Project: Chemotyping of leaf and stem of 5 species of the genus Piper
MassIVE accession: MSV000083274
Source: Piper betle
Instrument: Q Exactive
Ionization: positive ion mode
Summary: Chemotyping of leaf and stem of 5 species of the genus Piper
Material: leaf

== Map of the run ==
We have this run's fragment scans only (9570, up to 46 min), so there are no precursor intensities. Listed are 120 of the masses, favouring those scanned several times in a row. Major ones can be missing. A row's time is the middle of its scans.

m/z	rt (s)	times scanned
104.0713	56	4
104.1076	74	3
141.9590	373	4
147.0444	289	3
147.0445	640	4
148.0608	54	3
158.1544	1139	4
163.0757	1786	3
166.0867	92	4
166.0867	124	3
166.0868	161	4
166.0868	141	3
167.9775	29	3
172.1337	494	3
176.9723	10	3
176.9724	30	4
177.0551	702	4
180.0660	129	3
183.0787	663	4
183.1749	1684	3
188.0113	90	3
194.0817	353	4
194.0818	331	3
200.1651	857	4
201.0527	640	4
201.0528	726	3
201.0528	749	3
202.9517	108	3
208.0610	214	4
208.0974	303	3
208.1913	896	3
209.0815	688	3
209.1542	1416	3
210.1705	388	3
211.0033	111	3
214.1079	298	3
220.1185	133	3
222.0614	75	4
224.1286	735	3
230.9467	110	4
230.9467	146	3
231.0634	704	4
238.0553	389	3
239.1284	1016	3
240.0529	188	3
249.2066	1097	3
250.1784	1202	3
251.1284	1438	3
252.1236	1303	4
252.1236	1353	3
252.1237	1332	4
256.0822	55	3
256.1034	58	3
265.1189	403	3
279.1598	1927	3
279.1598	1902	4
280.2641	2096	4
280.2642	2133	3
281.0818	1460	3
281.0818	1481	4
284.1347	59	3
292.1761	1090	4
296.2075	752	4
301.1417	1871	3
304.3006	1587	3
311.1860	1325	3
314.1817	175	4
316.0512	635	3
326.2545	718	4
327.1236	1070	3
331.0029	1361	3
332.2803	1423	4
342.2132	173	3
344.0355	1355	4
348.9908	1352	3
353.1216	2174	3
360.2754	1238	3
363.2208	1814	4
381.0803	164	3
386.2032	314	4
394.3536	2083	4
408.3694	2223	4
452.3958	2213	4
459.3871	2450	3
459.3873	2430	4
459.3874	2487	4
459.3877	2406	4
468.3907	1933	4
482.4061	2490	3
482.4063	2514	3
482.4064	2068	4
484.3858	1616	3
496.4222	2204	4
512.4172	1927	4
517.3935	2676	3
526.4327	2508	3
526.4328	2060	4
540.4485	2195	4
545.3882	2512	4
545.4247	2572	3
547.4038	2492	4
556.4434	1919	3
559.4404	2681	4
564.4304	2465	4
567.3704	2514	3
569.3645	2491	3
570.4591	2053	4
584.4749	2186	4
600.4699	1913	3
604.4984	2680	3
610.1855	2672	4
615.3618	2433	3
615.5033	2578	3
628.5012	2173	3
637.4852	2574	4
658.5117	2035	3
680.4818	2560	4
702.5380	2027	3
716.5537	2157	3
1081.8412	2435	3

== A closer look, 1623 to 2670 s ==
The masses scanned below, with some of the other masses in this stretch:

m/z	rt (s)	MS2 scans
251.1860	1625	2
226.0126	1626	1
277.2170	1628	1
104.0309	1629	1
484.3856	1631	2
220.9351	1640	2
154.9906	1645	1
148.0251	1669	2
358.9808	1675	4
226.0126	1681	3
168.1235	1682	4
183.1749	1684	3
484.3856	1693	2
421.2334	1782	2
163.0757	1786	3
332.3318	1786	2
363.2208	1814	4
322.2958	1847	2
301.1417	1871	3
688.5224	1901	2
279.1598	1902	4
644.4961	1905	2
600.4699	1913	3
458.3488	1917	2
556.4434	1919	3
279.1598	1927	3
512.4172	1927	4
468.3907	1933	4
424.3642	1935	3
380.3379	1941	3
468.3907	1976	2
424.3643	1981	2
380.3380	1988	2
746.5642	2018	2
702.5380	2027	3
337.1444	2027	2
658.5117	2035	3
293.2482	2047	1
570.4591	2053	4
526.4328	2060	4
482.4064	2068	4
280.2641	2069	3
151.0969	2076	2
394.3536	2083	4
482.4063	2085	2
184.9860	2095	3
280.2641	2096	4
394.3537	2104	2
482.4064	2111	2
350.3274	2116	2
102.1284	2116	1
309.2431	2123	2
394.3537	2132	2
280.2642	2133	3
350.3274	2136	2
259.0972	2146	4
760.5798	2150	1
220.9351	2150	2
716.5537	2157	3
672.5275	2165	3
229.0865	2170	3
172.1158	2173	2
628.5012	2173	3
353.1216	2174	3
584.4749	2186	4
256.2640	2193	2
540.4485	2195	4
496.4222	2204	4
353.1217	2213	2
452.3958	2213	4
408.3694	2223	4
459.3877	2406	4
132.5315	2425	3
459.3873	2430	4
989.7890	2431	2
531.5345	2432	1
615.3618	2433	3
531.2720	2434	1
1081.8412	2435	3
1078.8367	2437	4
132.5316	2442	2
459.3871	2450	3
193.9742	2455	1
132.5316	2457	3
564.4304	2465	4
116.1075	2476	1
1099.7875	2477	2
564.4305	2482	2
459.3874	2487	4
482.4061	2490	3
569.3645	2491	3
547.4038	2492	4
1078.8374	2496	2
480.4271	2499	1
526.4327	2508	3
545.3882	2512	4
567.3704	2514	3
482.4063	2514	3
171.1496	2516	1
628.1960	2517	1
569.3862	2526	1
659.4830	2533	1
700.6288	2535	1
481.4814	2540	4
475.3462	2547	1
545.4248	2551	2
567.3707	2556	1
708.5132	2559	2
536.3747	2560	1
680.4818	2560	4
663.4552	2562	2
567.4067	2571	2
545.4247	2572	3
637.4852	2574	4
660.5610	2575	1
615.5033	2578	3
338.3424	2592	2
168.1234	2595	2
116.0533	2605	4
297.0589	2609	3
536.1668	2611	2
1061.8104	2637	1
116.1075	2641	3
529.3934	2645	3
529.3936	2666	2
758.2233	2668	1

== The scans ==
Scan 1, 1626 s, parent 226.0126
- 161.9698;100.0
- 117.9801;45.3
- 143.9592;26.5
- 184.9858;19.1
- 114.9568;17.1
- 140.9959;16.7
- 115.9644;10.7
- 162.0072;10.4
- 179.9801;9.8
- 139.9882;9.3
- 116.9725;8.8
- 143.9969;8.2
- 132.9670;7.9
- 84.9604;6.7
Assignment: Reads as inorganic or metal-containing ion. (p = 0.80)

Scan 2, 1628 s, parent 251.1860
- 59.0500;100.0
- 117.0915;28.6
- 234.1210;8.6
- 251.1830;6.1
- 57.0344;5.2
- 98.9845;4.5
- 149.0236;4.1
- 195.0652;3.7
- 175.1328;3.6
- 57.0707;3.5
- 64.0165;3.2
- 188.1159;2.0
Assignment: Tentatively Tetrapropylene glycol, CC(O)COC(C)COC(C)COC(C)CO or a related isomer (C12H26O5, [M+H]+). (p = 0.52). Likely class: Organooxygen compounds.
Structure candidates for C12H26O5 [M+H]+, most likely first: Tetrapropylene glycol, CC(O)COC(C)COC(C)COC(C)CO, p=47%; CC(O)COCC(C)OC(C)COCC(C)O, p=7%; 1-[2-[2-(2-hydroxypropoxy)propoxy]propoxy]propan-2-ol, CC(O)COCC(C)OCC(C)OCC(C)O, p=6%; 3-[3-[3-(3-hydroxypropoxy)propoxy]propoxy]propan-1-ol, OCCCOCCCOCCCOCCCO, p=4%; not listed, p=36%
Assigned peaks: 57.0344 C3H5O+; 59.0500 C3H7O+; 117.0915 C6H13O2+; 251.1830 precursor

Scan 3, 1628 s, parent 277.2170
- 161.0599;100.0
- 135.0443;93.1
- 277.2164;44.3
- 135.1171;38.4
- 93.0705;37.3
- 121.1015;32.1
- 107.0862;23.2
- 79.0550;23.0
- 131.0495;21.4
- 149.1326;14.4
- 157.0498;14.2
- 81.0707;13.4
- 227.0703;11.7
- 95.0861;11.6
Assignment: Composition C18H29O2+; not identified further. (p = 1.00).
Assigned peaks: 79.0550 C6H7+; 81.0707 C6H9+; 93.0705 C7H9+; 95.0861 C7H11+; 107.0862 C8H11+; 121.1015 C9H13+; 131.0495 C9H7O+; 135.0443 C8H7O2+; 135.1171 C10H15+; 149.1326 C11H17+; 277.2164 precursor

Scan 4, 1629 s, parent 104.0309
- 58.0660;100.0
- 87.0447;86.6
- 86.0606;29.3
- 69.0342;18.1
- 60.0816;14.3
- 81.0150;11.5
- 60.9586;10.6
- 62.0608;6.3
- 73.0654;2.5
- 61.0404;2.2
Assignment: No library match. Formula: undetermined.

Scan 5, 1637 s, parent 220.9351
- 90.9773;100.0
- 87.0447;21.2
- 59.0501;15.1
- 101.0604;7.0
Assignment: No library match. Formula: undetermined.

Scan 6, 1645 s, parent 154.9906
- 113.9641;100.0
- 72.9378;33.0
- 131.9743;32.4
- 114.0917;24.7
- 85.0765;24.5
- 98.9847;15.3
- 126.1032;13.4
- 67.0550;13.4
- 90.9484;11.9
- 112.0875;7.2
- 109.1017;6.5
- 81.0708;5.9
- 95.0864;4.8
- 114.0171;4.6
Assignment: Probably not a sample metabolite as such: iron adduct ion, FeC4H7N2O+. (p = 0.96)

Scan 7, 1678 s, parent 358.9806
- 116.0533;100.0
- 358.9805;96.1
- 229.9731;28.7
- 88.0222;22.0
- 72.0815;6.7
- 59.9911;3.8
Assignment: Probably not a sample metabolite as such: aluminium adduct ion, AlC15H8O7S+. (p = 0.62)

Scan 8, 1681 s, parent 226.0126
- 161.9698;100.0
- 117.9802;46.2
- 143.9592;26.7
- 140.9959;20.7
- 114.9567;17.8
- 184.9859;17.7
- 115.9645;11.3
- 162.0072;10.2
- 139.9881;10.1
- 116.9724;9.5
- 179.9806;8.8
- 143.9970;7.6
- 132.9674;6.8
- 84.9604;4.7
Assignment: Reads as inorganic or metal-containing ion. (p = 0.80)

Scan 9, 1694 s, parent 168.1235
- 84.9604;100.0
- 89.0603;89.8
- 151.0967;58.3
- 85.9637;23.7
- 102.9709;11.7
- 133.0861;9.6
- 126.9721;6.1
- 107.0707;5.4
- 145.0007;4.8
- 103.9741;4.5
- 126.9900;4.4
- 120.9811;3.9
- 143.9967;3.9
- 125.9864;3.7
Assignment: Likely formula C6H14O4 ([M+NH4]+, ion C6H18NO4+). (p = 1.00). Likely class: Organooxygen compounds.
Structure candidates for C6H14O4 [M+NH4]+, most likely first: Triethylene glycol, OCCOCCOCCO, p=53%; not listed, p=47%
Assigned peaks: 89.0603 C4H9O2+; 107.0707 C4H11O3+ (loss of C2H7NO); 133.0861 C6H13O3+ (loss of H2O + NH3); 151.0967 C6H15O4+ (loss of NH3)

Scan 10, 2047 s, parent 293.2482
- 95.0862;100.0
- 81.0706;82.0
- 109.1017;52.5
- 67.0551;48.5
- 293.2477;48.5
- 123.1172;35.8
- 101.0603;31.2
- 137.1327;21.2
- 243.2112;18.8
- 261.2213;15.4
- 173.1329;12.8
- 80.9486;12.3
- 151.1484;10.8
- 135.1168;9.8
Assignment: Tentatively the lipid FA 18:3 methyl ester (C19H32O2, [M+H]+). (p = 0.58).
Assigned peaks: 67.0551 C5H7+; 81.0706 C6H9+; 95.0862 C7H11+; 101.0603 C5H9O2+; 109.1017 C8H13+; 123.1172 C9H15+; 135.1168 C10H15+; 137.1327 C10H17+; 151.1484 C11H19+; 243.2112 C18H27+; 261.2213 C18H29O+ (loss of CH4O); 293.2477 precursor

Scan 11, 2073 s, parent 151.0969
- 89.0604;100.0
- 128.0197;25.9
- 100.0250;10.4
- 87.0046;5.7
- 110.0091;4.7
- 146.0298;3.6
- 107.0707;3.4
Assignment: [M+H]+ of C6H14O4, probably Triethylene glycol, OCCOCCOCCO. (p = 0.79). Likely class: Organooxygen compounds.
Structure candidates for C6H14O4 [M+H]+, most likely first: Triethylene glycol, OCCOCCOCCO, p=79%; not listed, p=21%
Assigned peaks: 89.0604 C4H9O2+ (loss of C2H6O2)

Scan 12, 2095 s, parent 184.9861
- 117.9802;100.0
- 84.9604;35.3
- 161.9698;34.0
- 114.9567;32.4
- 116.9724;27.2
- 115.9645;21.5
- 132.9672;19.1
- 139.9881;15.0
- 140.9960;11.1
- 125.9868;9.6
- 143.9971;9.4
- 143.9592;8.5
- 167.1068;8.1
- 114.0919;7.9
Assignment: Reads as inorganic or metal-containing ion. (p = 0.80)

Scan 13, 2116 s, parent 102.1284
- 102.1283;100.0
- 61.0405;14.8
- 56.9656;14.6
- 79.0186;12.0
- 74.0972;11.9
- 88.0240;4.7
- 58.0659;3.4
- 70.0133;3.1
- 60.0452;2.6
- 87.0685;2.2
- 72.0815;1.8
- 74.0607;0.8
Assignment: Tentative composition C6H16N+.

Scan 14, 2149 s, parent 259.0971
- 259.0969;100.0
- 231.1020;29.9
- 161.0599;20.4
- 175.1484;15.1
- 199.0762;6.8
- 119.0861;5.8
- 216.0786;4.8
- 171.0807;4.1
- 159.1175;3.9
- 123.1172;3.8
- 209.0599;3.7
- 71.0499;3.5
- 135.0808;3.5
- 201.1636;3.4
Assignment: Likely Yangonin, COc1ccc(C=Cc2cc(OC)cc(=O)o2)cc1 or a close isomer (C15H14O4, [M+H]+). (p = 0.76).
Structure candidates for C15H14O4 [M+H]+, most likely first: Yangonin, COc1ccc(C=Cc2cc(OC)cc(=O)o2)cc1, p=46%; 4-methoxy-6-[(E)-2-(2-methoxyphenyl)ethenyl]pyran-2-one, COc1cc(C=Cc2ccccc2OC)oc(=O)c1, p=3%; not listed, p=51%
Assigned peaks: 71.0499 C4H7O+; 119.0861 C9H11+; 135.0808 C9H11O+; 159.1175 C12H15+ (loss of C3O4); 161.0599 C10H9O2+ (loss of C5H6O2); 171.0807 C12H11O+ (loss of C3H4O3); 199.0762 C13H11O2+ (loss of C2H4O2); 209.0599 C14H9O2+; 216.0786 C13H12O3+•; 231.1020 C14H15O3+ (loss of CO); 259.0969 precursor

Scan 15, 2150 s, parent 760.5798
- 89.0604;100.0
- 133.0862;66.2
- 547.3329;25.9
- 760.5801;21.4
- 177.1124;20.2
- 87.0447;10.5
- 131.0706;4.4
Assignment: Likely formula C38H78O13 ([M+NH4]+, ion C38H82NO13+). (p = 0.81). Likely class: Organooxygen compounds.
Structure candidates for C38H78O13 [M+NH4]+, most likely first: CCCCCCCCCCCCCCOCCOCCOCCOCCOCCOCCOCCOCCOCCOCCOCCOCCO, p=36%; CCCCCCCCCCCCC(C)OCCOCCOCCOCCOCCOCCOCCOCCOCCOCCOCCOCCO (in silico), p=3%; not listed, p=61%
Assigned peaks: 87.0447 C4H7O2+; 89.0604 C4H9O2+; 131.0706 C6H11O3+; 133.0862 C6H13O3+; 177.1124 C8H17O4+; 547.3329 C24H51O13+; 760.5801 precursor

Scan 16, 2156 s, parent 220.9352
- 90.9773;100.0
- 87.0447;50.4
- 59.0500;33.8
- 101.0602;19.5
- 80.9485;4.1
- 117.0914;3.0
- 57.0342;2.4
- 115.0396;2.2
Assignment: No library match. Formula: undetermined.

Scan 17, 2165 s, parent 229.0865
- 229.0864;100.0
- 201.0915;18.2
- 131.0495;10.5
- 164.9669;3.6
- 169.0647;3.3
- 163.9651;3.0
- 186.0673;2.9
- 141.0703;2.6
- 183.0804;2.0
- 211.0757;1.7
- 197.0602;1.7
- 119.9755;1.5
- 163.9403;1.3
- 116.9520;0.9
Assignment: [M+H]+ of C14H12O3; best candidate, uncertain: Desmethoxyyangonin, COc1cc(C=Cc2ccccc2)oc(=O)c1. (p = 0.56). Likely class: Kavalactones.
Structure candidates for C14H12O3 [M+H]+, most likely first: Desmethoxyyangonin, COc1cc(C=Cc2ccccc2)oc(=O)c1, p=56%; not listed, p=44%
Assigned peaks: 131.0495 C9H7O+ (loss of C5H6O2); 141.0703 C11H9+ (loss of C3H4O3); 169.0647 C12H9O+ (loss of C2H4O2); 183.0804 C13H11O+ (loss of CH2O2); 186.0673 C12H10O2+•; 197.0602 C13H9O2+ (loss of CH4O); 201.0915 C13H13O2+ (loss of CO); 211.0757 C14H11O2+ (loss of H2O); 229.0864 precursor

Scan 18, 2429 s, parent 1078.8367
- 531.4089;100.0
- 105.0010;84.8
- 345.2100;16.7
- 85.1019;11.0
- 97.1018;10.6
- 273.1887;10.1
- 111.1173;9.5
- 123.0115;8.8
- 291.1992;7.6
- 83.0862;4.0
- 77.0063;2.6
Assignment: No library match. Formula: undetermined. Fragments with one fitting formula: 111.1173 C8H15+, 97.1018 C7H13+.

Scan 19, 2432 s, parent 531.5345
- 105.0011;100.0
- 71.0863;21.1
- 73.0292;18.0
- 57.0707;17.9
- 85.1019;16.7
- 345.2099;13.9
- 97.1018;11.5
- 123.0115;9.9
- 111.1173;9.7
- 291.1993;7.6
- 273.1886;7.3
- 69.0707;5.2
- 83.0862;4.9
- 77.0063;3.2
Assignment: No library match. Formula: undetermined. Fragments with one fitting formula: 111.1173 C8H15+, 97.1018 C7H13+.

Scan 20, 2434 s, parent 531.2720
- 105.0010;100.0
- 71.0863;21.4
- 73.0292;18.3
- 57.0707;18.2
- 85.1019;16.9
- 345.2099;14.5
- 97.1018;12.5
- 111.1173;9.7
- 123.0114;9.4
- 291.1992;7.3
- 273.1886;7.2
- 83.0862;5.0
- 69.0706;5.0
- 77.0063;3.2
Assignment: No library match. Formula: undetermined. Fragments with one fitting formula: 111.1173 C8H15+, 97.1018 C7H13+.

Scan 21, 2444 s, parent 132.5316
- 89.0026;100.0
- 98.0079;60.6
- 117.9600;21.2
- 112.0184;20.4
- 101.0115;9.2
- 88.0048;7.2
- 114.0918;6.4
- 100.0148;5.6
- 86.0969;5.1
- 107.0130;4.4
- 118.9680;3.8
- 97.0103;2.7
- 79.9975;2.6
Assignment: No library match. Formula: undetermined.

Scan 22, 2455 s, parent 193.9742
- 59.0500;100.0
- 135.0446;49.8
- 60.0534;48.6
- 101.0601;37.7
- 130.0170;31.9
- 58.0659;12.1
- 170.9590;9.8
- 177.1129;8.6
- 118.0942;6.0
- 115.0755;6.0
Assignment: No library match. Formula: undetermined.

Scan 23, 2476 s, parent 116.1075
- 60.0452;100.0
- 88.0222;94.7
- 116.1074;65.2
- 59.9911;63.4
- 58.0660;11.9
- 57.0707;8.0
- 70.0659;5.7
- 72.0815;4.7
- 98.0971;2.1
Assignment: Composition C6H14NO+; not identified further.

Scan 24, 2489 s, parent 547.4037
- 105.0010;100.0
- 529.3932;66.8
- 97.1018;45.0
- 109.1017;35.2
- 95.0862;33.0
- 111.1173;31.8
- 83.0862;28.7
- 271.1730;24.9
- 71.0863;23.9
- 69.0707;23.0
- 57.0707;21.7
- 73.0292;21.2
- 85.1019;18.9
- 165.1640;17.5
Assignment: Likely formula C30H58O6S ([M+H]+, ion C30H59O6S+). (p = 0.78).
Structure candidates for C30H58O6S [M+H]+, most likely first: CCCCCCCCCCC(O)COC(=O)CCSCCC(=O)OCC(O)CCCCCCCCCC (in silico), p=8%; O=C(CCSCCC(=O)OCCCCCCCCCCCCO)OCCCCCCCCCCCCO (in silico), p=3%; not listed, p=89%
Assigned peaks: 57.0707 C4H9+; 69.0707 C5H9+; 71.0863 C5H11+; 73.0292 C3H5O2+; 83.0862 C6H11+; 85.1019 C6H13+; 95.0862 C7H11+; 97.1018 C7H13+; 105.0010 C3H5O2S+; 109.1017 C8H13+; 111.1173 C8H15+; 165.1640 C12H21+; 271.1730 C15H27O2S+; 529.3932 C30H57O5S+ (loss of H2O)

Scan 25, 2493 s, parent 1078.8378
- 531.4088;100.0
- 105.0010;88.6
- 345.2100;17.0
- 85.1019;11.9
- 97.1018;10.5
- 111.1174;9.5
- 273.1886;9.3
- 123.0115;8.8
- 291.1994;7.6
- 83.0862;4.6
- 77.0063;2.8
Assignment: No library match. Formula: undetermined. Fragments with one fitting formula: 111.1174 C8H15+, 97.1018 C7H13+.

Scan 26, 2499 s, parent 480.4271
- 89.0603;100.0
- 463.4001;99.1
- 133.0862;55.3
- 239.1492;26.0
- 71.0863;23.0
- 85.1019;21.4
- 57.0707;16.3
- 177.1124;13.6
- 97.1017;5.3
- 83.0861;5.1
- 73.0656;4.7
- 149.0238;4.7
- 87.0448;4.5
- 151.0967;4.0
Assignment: Tentatively 2-[2-[2-[2-(2-hexadecoxyethoxy)ethoxy]ethoxy]ethoxy]ethanol, CCCCCCCCCCCCCCCCOCCOCCOCCOCCOCCO or a related isomer (C26H54O6, [M+NH4]+). (p = 0.67). Likely class: Organooxygen compounds.
Assigned peaks: 57.0707 C4H9+; 71.0863 C5H11+; 73.0656 C4H9O+; 83.0861 C6H11+; 85.1019 C6H13+; 87.0448 C4H7O2+; 97.1017 C7H13+; 151.0967 C6H15O4+; 239.1492 C10H23O6+; 463.4001 C26H55O6+ (loss of NH3)

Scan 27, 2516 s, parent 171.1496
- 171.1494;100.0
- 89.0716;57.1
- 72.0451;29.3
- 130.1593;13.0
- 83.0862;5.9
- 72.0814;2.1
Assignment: [M+H]+ of C9H18N2O; best candidate, uncertain: 3-Cyclohexyl-1,1-dimethylurea, CN(C)C(=O)NC1CCCCC1. (p = 0.53).
Structure candidates for C9H18N2O [M+H]+, most likely first: 3-Cyclohexyl-1,1-dimethylurea, CN(C)C(=O)NC1CCCCC1, p=53%; not listed, p=47%
Assigned peaks: 72.0451 C3H6NO+ (loss of C6H13N); 83.0862 C6H11+ (loss of C3H8N2O); 89.0716 C3H9N2O+ (loss of C6H10); 171.1494 precursor

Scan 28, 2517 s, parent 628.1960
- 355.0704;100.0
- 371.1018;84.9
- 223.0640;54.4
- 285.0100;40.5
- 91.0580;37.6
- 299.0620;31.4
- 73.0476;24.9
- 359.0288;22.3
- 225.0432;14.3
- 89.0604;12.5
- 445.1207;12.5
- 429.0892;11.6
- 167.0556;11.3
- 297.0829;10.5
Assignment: Reads as siloxane background ion. (p = 0.95)

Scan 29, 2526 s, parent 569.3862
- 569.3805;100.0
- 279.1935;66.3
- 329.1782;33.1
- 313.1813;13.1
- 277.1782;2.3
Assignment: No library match. Ranked ion formulas (unconfirmed): C30H58NaO6S+, score 0.23.

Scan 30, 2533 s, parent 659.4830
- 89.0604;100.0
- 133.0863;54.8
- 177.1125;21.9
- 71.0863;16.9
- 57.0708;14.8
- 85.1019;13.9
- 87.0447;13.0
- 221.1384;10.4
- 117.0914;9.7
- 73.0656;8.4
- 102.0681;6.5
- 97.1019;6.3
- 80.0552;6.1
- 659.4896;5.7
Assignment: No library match. Formula: undetermined. Fragments with one fitting formula: 133.0863 C6H13O3+, 117.0914 C6H13O2+, 97.1019 C7H13+, 89.0604 C4H9O2+. Commonly read as 133.0863 (polyethylene glycol unit), 89.0604 (polyethylene glycol unit), though other structures fit.

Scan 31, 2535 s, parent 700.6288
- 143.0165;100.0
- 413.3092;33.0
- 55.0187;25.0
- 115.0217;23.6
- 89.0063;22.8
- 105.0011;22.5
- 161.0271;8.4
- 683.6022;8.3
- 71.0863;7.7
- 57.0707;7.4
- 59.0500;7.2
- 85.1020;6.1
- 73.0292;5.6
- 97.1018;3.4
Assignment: Tentative composition C42H86NO4S+. (p = 0.58).
Assigned peaks: 55.0187 C3H3O+; 57.0707 C4H9+; 59.0500 C3H7O+; 71.0863 C5H11+; 73.0292 C3H5O2+; 85.1020 C6H13+; 89.0063 C3H5OS+; 105.0011 C3H5O2S+; 115.0217 C5H7OS+; 143.0165 C6H7O2S+; 161.0271 C6H9O3S+; 683.6022 C42H83O4S+ (loss of NH3)

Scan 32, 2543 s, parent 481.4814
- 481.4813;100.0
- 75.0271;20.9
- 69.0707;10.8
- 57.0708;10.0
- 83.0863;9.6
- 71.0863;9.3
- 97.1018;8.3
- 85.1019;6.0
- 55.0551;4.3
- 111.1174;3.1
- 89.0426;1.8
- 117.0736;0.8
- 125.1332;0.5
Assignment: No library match. Formula: undetermined. Fragments with one fitting formula: 111.1174 C8H15+, 97.1018 C7H13+.

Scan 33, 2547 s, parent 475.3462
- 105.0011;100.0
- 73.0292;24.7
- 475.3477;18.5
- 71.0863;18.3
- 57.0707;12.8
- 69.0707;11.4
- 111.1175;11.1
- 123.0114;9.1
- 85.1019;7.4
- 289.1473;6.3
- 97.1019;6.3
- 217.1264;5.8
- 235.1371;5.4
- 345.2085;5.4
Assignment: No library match. Ranked ion formulas (unconfirmed): C26H51O5S+, score 0.21. Fragments with one fitting formula: 111.1175 C8H15+, 97.1019 C7H13+.

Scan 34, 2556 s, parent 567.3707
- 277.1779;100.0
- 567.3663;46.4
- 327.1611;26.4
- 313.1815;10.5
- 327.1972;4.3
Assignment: Likely formula C30H56O6S ([M+Na]+, ion C30H56NaO6S+). Another ion of the same compound would help confirm this. (p = 0.90).
Assigned peaks: 277.1779 C15H26NaO3+; 313.1815 C15H30NaO3S+; 327.1611 C15H28NaO4S+; 327.1972 C16H32NaO3S+; 567.3663 precursor

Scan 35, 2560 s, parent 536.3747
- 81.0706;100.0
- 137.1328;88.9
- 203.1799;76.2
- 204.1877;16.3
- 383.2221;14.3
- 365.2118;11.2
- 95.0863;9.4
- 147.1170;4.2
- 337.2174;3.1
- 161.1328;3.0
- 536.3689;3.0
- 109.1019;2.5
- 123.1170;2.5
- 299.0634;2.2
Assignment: Tentative composition C34H50NO4+. (p = 0.51).
Assigned peaks: 81.0706 C6H9+; 95.0863 C7H11+; 137.1328 C10H17+; 147.1170 C11H15+; 203.1799 C15H23+; 204.1877 C15H24+•; 365.2118 C24H29O3+; 383.2221 C24H31O4+; 536.3689 precursor

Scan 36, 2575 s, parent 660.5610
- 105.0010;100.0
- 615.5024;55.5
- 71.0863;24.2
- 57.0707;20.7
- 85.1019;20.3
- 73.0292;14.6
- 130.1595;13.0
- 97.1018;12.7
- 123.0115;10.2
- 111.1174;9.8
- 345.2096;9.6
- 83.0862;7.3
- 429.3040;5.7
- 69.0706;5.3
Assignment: Tentative composition C38H78NO5S+. (p = 0.53).
Assigned peaks: 57.0707 C4H9+; 69.0706 C5H9+; 71.0863 C5H11+; 73.0292 C3H5O2+; 83.0862 C6H11+; 85.1019 C6H13+; 97.1018 C7H13+; 105.0010 C3H5O2S+; 111.1174 C8H15+; 123.0115 C3H7O3S+; 345.2096 C18H33O4S+; 615.5024 C36H71O5S+ (loss of C2H7N)

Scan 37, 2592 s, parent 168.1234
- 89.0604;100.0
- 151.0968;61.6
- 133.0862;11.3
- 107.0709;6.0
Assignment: [M+NH4]+ of C6H14O4, probably Triethylene glycol, OCCOCCOCCO. (p = 0.81). Likely class: Organooxygen compounds.
Structure candidates for C6H14O4 [M+NH4]+, most likely first: Triethylene glycol, OCCOCCOCCO, p=81%; not listed, p=19%
Assigned peaks: 89.0604 C4H9O2+; 107.0709 C4H11O3+ (loss of C2H7NO); 133.0862 C6H13O3+ (loss of H2O + NH3); 151.0968 C6H15O4+ (loss of NH3)

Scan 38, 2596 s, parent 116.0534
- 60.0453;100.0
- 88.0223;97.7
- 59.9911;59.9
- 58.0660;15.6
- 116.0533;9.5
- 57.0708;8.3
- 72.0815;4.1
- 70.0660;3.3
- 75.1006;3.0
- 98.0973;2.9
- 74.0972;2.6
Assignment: Composition C5H10NS+; not identified further. (p = 0.97).
Assigned peaks: 57.0708 C4H9+ (loss of CHNS); 58.0660 C3H8N+ (loss of C2H2S); 59.9911 CH2NS+ (loss of C4H8); 72.0815 C4H10N+ (loss of CS); 88.0223 C3H6NS+ (loss of C2H4); 116.0533 precursor

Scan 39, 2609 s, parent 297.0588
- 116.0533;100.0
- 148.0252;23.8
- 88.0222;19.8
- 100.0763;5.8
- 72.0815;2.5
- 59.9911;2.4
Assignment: Tentative composition C9H17N2O5S2+. This scan alone may not settle the call. (p = 0.67).
Assigned peaks: 88.0222 C3H6NS+; 100.0763 C5H10NO+; 116.0533 C5H10NS+

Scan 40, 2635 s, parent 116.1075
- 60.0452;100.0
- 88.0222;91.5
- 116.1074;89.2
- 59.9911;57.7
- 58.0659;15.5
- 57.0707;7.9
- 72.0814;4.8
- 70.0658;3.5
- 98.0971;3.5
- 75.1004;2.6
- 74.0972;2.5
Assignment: Composition C6H14NO+; not identified further.

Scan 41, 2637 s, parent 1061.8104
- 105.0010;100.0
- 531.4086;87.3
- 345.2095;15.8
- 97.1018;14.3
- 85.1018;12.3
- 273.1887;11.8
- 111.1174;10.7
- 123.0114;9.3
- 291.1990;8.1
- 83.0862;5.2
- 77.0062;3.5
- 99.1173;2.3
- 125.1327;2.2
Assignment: Tentative composition C60H117O10S2+. (p = 0.58).
Assigned peaks: 83.0862 C6H11+; 85.1018 C6H13+; 97.1018 C7H13+; 105.0010 C3H5O2S+; 111.1174 C8H15+; 123.0114 C3H7O3S+; 273.1887 C15H29O2S+; 291.1990 C15H31O3S+; 345.2095 C18H33O4S+

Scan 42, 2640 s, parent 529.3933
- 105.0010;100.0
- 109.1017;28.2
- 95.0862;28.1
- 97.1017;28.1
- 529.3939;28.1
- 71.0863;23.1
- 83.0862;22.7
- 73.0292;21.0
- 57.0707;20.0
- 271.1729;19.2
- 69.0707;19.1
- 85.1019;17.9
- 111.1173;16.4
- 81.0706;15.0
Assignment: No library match. Ranked ion formulas (unconfirmed): C30H57O5S+, score 0.86. Top candidate: [M+H]+ of C30H56O5S. Assuming C30H57O5S+: assigned product ions: 271.1729 C15H27O2S+, 111.1173 C8H15+, 109.1017 C8H13+, 105.0010 C3H5O2S+, 97.1017 C7H13+, 95.0862 C7H11+, 85.1019 C6H13+, 83.0862 C6H11+, 81.0706 C6H9+, 73.0292 C3H5O2+, 71.0863 C5H11+, 69.0707 C5H9+, 57.0707 C4H9+.

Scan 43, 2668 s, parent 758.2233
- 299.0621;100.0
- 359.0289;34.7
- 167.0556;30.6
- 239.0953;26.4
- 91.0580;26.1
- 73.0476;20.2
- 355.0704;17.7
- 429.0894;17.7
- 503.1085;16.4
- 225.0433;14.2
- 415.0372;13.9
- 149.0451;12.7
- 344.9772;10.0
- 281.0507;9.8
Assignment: Reads as siloxane background ion. (p = 0.95)

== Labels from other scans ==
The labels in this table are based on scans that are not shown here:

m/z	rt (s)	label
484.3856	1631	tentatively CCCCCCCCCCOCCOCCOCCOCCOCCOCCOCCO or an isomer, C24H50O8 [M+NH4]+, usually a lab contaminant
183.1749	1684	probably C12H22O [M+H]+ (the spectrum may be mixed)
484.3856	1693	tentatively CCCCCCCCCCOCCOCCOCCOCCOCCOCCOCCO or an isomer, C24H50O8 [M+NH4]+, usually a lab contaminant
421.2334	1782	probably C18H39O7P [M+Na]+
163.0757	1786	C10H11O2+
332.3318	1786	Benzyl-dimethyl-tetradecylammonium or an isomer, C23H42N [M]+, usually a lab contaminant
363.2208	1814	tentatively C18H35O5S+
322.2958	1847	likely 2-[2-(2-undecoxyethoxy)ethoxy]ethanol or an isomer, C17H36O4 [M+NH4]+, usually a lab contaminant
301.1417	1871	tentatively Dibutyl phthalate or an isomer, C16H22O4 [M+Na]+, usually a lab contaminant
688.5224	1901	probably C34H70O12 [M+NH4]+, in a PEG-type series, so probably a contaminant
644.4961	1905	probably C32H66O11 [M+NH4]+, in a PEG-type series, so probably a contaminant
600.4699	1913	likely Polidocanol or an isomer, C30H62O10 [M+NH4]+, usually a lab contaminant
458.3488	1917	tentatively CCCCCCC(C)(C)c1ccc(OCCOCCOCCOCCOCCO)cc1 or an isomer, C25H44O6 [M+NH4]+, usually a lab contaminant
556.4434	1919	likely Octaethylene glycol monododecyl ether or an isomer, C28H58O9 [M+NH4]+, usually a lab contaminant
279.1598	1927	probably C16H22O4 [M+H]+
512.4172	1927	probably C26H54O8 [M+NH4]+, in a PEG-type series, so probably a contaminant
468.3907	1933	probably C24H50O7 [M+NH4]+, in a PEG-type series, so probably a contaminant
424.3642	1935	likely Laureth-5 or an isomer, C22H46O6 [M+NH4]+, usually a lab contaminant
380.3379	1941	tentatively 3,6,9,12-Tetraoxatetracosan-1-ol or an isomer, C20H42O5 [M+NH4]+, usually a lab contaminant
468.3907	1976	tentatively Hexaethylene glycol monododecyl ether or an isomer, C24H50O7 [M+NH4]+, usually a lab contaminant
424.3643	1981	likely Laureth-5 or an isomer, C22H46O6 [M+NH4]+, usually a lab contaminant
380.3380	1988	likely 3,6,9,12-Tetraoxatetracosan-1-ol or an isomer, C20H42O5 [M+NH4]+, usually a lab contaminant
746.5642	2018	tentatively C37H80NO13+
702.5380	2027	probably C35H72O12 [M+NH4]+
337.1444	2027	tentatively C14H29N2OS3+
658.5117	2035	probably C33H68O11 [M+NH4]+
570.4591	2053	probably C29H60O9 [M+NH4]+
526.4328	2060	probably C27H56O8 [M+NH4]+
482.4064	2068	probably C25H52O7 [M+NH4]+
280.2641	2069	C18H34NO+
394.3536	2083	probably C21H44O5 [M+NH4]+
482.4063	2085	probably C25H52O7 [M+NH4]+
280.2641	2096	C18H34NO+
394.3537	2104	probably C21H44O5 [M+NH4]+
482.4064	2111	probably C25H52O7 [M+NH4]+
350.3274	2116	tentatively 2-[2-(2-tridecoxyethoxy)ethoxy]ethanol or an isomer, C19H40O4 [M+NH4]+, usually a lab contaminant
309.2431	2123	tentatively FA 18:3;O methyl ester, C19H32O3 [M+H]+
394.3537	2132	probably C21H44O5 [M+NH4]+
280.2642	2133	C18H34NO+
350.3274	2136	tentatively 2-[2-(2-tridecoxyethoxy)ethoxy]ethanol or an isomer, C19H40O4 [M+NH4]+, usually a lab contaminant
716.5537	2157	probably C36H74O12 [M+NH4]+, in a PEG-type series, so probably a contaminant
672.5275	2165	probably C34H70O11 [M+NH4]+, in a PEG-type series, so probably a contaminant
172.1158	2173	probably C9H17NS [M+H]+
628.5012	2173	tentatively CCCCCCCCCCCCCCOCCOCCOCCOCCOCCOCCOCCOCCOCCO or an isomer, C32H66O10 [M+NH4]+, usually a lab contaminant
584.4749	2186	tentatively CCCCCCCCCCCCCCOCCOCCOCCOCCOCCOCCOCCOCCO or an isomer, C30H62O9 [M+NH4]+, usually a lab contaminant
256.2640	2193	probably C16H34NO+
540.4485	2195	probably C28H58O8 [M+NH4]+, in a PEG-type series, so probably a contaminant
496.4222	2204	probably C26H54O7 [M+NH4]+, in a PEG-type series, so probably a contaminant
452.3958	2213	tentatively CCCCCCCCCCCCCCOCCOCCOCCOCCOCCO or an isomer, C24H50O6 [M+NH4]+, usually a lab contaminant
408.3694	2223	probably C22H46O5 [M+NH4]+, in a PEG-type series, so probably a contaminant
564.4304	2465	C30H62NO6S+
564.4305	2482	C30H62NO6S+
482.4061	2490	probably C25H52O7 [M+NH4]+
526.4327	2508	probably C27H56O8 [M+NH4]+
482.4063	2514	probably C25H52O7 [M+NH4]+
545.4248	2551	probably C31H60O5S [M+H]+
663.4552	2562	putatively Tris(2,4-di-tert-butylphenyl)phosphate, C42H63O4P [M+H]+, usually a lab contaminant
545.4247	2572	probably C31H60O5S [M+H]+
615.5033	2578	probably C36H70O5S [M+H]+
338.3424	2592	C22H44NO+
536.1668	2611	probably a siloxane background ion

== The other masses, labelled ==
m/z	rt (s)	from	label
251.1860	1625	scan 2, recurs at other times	tentatively Tetrapropylene glycol or an isomer, C12H26O5 [M+H]+, usually a lab contaminant (perhaps background, or a peak's tail)
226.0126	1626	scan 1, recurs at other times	probably an inorganic or metal-containing ion (perhaps background, or a peak's tail)
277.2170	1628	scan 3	C18H29O2+
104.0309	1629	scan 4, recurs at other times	unknown (perhaps background, or a peak's tail)
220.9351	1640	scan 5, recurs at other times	unknown (perhaps background, or a peak's tail)
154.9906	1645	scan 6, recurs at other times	probably an iron adduct ion (perhaps background, or a peak's tail)
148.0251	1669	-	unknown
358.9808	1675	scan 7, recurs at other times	probably an aluminium adduct ion (perhaps background, or a peak's tail)
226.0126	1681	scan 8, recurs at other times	probably an inorganic or metal-containing ion (perhaps background, or a peak's tail)
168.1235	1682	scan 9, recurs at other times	probably C6H14O4 [M+NH4]+ (perhaps background, or a peak's tail)
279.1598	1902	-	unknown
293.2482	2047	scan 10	tentatively FA 18:3 methyl ester, C19H32O2 [M+H]+
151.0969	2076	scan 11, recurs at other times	likely Triethylene glycol, C6H14O4 [M+H]+, usually a lab contaminant (perhaps background, or a peak's tail)
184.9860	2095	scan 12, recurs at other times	probably an inorganic or metal-containing ion (perhaps background, or a peak's tail)
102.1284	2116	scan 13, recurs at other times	tentatively C6H16N+ (perhaps background, or a peak's tail)
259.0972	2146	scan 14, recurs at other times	likely Yangonin or an isomer, C15H14O4 [M+H]+ (perhaps background, or a peak's tail)
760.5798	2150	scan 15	probably C38H78O13 [M+NH4]+, in a PEG-type series, so probably a contaminant
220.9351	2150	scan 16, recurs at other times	unknown (perhaps background, or a peak's tail)
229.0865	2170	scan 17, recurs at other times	tentatively Desmethoxyyangonin, C14H12O3 [M+H]+ (perhaps background, or a peak's tail)
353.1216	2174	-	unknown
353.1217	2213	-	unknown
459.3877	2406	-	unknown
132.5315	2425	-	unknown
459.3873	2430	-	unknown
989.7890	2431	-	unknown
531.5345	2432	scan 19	unknown
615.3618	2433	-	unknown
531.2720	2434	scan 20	unknown
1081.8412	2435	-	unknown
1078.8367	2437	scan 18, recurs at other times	unknown (perhaps background, or a peak's tail)
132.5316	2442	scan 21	unknown
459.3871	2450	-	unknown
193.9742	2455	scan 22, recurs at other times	unknown (perhaps background, or a peak's tail)
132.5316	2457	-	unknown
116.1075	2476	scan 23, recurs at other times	probably C6H14NO+ (perhaps background, or a peak's tail)
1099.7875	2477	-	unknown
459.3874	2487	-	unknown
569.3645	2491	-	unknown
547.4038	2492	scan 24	probably C30H58O6S [M+H]+
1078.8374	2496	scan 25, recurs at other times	unknown (perhaps background, or a peak's tail)
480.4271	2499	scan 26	tentatively 2-[2-[2-[2-(2-hexadecoxyethoxy)ethoxy]ethoxy]ethoxy]ethanol or an isomer, C26H54O6 [M+NH4]+, usually a lab contaminant
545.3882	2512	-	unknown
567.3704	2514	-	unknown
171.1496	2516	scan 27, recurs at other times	tentatively 3-Cyclohexyl-1,1-dimethylurea, C9H18N2O [M+H]+ (perhaps background, or a peak's tail)
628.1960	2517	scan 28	probably a siloxane background ion
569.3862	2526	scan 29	unknown
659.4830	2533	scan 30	unknown
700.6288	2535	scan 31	tentatively C42H86NO4S+
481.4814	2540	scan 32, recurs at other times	unknown (perhaps background, or a peak's tail)
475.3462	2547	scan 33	unknown
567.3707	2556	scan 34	probably C30H56O6S [M+Na]+
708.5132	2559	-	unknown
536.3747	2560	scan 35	tentatively C34H50NO4+
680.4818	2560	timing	probably [M+NH4]+ of the molecule that gives 663.4552 (putatively Tris(2,4-di-tert-butylphenyl)phosphate), usually a lab contaminant
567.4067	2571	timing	probably [M+Na]+ of the molecule that gives 545.4247 (C31H60O5S)
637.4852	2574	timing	probably [M+Na]+ of the molecule that gives 615.5033 (C36H70O5S)
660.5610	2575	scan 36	tentatively C38H78NO5S+
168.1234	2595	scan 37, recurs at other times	likely Triethylene glycol, C6H14O4 [M+NH4]+, usually a lab contaminant (perhaps background, or a peak's tail)
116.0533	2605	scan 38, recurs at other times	C5H10NS+ (perhaps background, or a peak's tail)
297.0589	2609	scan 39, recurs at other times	tentatively C9H17N2O5S2+ (perhaps background, or a peak's tail)
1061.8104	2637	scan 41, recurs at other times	tentatively C60H117O10S2+ (perhaps background, or a peak's tail)
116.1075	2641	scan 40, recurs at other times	probably C6H14NO+ (perhaps background, or a peak's tail)
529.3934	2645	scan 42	unknown
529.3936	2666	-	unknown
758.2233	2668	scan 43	probably a siloxane background ion

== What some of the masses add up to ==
- At 2562 s, 2 masses probably come from one molecule, putatively Tris(2,4-di-tert-butylphenyl)phosphate (C42H63O4P), usually a lab contaminant: 663.4552 [M+H]+ and 680.4818 [M+NH4]+.
- At 2572 s, 2 masses probably come from one molecule, C31H60O5S: 545.4247 [M+H]+ and 567.4067 [M+Na]+.
- At 2578 s, 2 masses probably come from one molecule, C36H70O5S: 615.5033 [M+H]+ and 637.4852 [M+Na]+.